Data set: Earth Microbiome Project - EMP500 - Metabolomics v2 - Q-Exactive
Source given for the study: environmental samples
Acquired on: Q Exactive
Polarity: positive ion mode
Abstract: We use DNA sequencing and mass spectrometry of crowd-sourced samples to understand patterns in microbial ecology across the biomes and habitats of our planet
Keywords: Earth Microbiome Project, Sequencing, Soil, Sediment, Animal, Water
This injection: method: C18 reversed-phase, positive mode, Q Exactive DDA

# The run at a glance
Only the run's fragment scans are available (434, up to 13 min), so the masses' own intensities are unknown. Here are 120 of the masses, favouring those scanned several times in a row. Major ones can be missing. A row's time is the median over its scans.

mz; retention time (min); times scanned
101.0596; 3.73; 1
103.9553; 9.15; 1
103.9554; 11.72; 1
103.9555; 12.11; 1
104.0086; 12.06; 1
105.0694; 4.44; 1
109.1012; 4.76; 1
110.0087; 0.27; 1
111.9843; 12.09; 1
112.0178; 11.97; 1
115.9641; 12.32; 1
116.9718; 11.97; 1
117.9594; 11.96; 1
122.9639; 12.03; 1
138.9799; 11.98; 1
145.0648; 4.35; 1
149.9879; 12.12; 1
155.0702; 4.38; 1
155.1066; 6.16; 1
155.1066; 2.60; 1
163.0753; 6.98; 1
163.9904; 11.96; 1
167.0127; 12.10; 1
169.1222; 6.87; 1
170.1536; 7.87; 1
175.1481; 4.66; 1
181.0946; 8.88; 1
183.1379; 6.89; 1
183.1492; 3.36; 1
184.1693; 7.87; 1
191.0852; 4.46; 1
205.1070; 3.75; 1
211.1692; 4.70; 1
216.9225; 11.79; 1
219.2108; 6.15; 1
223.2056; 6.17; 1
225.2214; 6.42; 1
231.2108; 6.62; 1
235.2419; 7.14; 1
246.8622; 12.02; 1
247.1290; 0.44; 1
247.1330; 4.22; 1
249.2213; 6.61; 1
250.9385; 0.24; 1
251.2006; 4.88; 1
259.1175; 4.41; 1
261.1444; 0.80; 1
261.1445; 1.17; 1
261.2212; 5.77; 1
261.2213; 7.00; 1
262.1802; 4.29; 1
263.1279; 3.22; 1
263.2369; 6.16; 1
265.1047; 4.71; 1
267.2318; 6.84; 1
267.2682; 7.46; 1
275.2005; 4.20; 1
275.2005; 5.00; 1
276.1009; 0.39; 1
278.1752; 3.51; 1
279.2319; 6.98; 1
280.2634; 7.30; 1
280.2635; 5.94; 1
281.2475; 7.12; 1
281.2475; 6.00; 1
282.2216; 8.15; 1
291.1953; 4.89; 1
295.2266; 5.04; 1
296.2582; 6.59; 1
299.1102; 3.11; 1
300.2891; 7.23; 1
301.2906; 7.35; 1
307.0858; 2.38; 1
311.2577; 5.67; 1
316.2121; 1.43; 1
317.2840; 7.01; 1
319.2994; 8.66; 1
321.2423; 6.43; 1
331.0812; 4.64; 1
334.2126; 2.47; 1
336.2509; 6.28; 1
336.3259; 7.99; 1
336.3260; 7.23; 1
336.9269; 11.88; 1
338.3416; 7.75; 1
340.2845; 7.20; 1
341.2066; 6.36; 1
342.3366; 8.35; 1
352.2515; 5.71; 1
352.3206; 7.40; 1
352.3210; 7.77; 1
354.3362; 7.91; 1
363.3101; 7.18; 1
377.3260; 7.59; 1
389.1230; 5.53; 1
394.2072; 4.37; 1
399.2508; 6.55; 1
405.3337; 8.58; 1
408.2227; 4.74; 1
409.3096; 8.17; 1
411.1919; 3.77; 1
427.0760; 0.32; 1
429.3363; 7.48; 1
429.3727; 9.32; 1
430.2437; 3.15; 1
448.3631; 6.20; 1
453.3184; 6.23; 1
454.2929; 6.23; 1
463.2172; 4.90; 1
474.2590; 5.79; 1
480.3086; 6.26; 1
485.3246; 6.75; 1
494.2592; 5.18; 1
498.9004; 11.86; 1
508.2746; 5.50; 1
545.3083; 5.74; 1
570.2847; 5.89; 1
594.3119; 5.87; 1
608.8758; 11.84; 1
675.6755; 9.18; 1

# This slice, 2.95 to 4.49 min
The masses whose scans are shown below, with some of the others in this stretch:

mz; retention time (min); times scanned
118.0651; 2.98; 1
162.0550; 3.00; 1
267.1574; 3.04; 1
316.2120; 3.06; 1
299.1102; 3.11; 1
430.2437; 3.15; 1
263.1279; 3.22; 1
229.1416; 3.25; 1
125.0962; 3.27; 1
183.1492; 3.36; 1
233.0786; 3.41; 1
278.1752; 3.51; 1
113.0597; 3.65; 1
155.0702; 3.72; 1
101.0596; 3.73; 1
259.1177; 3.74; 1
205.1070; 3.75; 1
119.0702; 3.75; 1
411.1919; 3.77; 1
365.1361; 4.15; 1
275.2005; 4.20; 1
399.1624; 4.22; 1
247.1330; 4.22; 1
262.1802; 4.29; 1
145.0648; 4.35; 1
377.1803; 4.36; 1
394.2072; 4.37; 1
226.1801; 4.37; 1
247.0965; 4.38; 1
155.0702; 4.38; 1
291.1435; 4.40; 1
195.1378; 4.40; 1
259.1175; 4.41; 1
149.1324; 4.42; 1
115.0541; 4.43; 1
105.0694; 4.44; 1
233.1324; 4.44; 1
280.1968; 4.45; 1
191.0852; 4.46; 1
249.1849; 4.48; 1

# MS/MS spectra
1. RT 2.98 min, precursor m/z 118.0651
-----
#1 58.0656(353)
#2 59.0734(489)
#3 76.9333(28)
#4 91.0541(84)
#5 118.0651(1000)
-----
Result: Composition C8H8N+; not identified further. Possibly formed in the source.

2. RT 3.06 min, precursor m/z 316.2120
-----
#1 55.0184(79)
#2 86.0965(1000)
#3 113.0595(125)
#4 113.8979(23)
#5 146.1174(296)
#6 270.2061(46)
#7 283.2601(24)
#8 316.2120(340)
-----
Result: Likely formula C16H29NO5 ([M+H]+, ion C16H30NO5+). A better scan would help confirm this.
Possible structures for C16H29NO5 [M+H]+ (probability): CC(C)CC(NC(=O)CCCCCCCCC(=O)O)C(=O)O (in silico): 8%; CCC(C)C(NC(=O)CCCCCCCCC(=O)O)C(=O)O (in silico): 4%; none of these: 88%
Assigned peaks: 55.0184 C3H3O+; 86.0965 C5H12N+; 113.0595 C6H9O2+; 146.1174 C7H16NO2+ (C9H14O3 lost); 270.2061 C15H28NO3+ (CH2O2 lost); 316.2120 precursor

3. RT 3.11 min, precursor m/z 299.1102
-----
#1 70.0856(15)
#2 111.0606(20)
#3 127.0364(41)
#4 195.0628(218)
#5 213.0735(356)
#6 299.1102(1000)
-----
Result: [M+Na]+ of C12H20O7, probably 3R-[3R-(3R-Hydroxybutyryloxy)-butyryloxy)buteric acid, CC(O)CC(=O)OC(C)CC(=O)OC(C)CC(=O)O.
Possible structures for C12H20O7 [M+Na]+ (probability): 3R-[3R-(3R-Hydroxybutyryloxy)-butyryloxy)buteric acid, CC(O)CC(=O)OC(C)CC(=O)OC(C)CC(=O)O: 71%; none of these: 29%
Assigned peaks: 127.0364 C4H8NaO3+ (C8H12O4 lost); 195.0628 C8H12NaO4+ (C4H8O3 lost); 213.0735 C8H14NaO5+ (C4H6O2 lost); 299.1102 precursor

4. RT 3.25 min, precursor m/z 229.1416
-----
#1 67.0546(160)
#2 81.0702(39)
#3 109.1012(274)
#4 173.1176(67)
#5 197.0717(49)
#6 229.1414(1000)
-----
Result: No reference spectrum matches. Formula: undetermined. Low-mass fragments fit 173.1176 C9H17O3+, 109.1012 C8H13+.

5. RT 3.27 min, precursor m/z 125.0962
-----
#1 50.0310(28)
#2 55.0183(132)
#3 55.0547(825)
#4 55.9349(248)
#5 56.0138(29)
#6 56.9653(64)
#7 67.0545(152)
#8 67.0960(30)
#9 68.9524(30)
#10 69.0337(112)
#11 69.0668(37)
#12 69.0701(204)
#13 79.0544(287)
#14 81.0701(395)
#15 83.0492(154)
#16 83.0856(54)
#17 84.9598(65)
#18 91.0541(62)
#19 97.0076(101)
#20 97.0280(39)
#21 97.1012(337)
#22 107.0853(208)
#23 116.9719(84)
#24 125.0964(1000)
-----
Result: Likely formula C8H12O ([M+H]+, ion C8H13O+).
Assigned peaks: 55.0183 C3H3O+ (C5H10 lost); 55.0547 C4H7+ (C4H6O lost); 67.0545 C5H7+ (C3H6O lost); 69.0337 C4H5O+ (C4H8 lost); 69.0701 C5H9+ (C3H4O lost); 79.0544 C6H7+ (C2H6O lost); 81.0701 C6H9+ (C2H4O lost); 83.0492 C5H7O+ (C3H6 lost); 83.0856 C6H11+ (C2H2O lost); 91.0541 C7H7+; 97.1012 C7H13+ (CO lost); 107.0853 C8H11+ (H2O lost); 125.0964 precursor

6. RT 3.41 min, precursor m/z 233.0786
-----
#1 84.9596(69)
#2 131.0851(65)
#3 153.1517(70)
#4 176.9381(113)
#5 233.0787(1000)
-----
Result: Tentative composition C11H14NaO4+. A better scan would help confirm this.

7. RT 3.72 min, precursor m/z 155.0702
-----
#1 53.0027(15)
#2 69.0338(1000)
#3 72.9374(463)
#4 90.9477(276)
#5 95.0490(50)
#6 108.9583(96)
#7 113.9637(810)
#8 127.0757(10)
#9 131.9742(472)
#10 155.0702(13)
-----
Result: Composition C8H11O3+; not identified further. This ion alone may not settle the call. Much of the strong signal is not assigned to this ion.

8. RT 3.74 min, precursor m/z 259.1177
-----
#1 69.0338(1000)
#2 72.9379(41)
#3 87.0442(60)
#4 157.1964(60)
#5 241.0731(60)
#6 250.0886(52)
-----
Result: Tentative composition C12H19O6+.
Possible structures for C12H18O6 [M+H]+ (probability): CC=CC(=O)OCC(O)C(O)COC(=O)C=CC: 8%; C=C(C)C(=O)OCC(O)C(O)COC(=O)C(=C)C: 4%; 4,8,12-trimethyl-1,5,9-trioxacyclododecane-2,6,10-trione, CC1CC(=O)OC(C)CC(=O)OC(C)CC(=O)O1: 3%; none of these: 85%
Assigned peaks: 69.0338 C4H5O+ (C8H14O5 lost); 87.0442 C4H7O2+ (C8H12O4 lost)

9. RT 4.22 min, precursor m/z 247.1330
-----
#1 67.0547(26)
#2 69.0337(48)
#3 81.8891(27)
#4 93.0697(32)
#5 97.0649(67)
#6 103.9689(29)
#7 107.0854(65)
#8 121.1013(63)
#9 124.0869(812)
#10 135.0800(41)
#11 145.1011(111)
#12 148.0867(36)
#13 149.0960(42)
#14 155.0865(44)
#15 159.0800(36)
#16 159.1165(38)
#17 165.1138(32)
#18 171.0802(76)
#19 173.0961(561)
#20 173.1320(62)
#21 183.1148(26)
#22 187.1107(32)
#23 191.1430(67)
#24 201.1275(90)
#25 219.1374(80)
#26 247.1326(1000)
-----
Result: [M+H]+ of C15H18O3, probably Leucodin, CC1=CC(=O)C2=C(C)CCC3C(C)C(=O)OC3C12.

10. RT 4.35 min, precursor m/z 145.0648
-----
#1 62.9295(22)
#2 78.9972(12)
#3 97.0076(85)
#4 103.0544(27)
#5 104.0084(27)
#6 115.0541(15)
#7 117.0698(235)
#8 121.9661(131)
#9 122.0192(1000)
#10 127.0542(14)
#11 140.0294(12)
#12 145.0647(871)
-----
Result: Tentative composition C10H9O+. This ion alone may not settle the call. Much of the strong signal is not assigned to this ion.

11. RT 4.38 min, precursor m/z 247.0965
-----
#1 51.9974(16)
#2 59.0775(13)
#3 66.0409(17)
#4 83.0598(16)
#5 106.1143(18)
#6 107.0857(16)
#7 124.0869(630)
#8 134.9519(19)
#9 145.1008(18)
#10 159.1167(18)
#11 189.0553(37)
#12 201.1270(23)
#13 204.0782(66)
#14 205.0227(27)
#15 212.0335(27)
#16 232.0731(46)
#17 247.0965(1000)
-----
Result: Composition C14H15O4+; not identified further. A better scan would help confirm this.

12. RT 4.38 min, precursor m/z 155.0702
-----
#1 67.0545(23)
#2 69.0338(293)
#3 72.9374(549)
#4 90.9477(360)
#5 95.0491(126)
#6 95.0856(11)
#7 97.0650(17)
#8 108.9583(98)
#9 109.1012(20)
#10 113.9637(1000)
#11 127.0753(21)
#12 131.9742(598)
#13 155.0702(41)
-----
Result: Composition C8H11O3+; not identified further. A better scan would help confirm this. Much of the strong signal is not assigned to this ion.

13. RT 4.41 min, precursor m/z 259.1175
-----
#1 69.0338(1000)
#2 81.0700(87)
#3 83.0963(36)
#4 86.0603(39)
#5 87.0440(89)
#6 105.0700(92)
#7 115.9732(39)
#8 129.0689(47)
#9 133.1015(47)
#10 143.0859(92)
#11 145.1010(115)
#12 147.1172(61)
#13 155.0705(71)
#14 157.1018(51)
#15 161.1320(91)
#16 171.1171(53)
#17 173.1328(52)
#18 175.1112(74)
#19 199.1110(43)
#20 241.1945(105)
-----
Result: Tentative composition C12H19O6+.
Assigned peaks: 69.0338 C4H5O+ (C8H14O5 lost); 81.0700 C6H9+ (C6H10O6 lost); 87.0440 C4H7O2+ (C8H12O4 lost); 105.0700 C8H9+ (C4H10O6 lost); 129.0689 C10H9+; 133.1015 C10H13+ (C2H6O6 lost); 143.0859 C11H11+; 145.1010 C11H13+; 147.1172 C11H15+ (CH4O6 lost); 155.0705 C8H11O3+ (C4H8O3 lost)

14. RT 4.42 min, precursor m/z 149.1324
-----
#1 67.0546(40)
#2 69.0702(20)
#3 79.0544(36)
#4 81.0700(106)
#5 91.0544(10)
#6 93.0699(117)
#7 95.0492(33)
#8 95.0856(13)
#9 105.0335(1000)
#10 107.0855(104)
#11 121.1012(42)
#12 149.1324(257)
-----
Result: Composition C11H17+; not identified further.

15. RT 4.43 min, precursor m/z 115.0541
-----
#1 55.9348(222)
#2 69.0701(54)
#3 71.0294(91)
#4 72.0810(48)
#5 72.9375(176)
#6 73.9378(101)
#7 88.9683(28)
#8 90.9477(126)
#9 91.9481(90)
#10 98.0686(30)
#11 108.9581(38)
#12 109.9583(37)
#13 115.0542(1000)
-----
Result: Likely inorganic or metal-containing ion. A better scan would help confirm this.

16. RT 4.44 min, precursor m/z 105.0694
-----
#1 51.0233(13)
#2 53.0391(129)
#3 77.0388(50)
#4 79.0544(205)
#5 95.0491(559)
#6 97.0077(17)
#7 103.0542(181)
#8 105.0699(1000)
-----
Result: Composition C8H9+; not identified further.

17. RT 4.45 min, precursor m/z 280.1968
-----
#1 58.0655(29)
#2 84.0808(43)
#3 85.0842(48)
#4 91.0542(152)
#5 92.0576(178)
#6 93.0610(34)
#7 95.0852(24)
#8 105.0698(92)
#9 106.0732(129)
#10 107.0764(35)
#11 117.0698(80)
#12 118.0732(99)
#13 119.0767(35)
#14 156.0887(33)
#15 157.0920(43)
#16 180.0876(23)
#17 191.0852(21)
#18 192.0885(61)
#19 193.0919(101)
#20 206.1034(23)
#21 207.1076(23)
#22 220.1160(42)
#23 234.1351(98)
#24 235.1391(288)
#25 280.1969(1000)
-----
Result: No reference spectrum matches. Formula: undetermined. Precursor loses C2H7N to 235.1391. Low-mass fragments fit 58.0655 C3H8N+.

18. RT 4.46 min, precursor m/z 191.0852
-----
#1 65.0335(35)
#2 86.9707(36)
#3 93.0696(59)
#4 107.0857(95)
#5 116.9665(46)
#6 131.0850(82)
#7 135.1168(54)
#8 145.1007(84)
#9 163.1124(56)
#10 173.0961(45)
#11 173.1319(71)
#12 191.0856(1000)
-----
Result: Tentative composition C15H11+. Possibly formed in the source.

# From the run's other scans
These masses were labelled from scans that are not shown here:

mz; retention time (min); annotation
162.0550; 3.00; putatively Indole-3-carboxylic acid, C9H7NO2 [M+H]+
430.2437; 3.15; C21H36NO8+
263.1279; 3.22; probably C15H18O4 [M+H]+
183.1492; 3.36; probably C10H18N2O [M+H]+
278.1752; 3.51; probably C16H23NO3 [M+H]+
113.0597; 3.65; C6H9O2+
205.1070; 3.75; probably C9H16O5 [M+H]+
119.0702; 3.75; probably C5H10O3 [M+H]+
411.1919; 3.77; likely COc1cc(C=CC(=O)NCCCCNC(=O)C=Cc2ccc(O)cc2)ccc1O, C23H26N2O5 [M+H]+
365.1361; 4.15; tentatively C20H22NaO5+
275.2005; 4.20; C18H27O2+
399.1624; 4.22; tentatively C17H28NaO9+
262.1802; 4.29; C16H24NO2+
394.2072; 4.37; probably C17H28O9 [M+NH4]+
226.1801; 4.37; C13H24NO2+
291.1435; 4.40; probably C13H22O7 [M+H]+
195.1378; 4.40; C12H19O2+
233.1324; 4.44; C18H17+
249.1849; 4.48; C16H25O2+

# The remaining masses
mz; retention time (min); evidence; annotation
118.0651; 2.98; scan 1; probably C8H8N+
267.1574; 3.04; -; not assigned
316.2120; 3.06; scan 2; probably C16H29NO5 [M+H]+
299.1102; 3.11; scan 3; likely 3R-[3R-(3R-Hydroxybutyryloxy)-butyryloxy)buteric acid, C12H20O7 [M+Na]+
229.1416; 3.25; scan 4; not assigned
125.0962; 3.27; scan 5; probably C8H12O [M+H]+
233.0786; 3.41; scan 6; tentatively C11H14NaO4+
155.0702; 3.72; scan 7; probably C8H11O3+ (the spectrum may be mixed)
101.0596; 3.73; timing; probably [M+H-H2O]+ of the molecule that gives 119.0702 (C5H10O3)
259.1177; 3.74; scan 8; tentatively C12H19O6+
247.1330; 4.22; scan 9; likely Leucodin, C15H18O3 [M+H]+
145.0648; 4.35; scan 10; tentatively C10H9O+ (the spectrum may be mixed)
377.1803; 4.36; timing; probably [M+H]+ of the molecule that gives 394.2072 (C17H28O9)
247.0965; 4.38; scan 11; probably C14H15O4+
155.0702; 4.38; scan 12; probably C8H11O3+ (the spectrum may be mixed)
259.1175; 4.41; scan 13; tentatively C12H19O6+
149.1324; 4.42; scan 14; probably C11H17+
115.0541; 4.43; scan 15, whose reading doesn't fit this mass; not assigned
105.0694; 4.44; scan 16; probably C8H9+
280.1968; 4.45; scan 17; not assigned
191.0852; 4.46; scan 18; tentatively C15H11+

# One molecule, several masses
- At 3.75 min, 2 masses probably come from one molecule, C5H10O3: 119.0702 [M+H]+ and 101.0596 [M+H-H2O]+.
- At 4.37 min, 2 masses probably come from one molecule, C17H28O9: 394.2072 [M+NH4]+ and 377.1803 [M+H]+.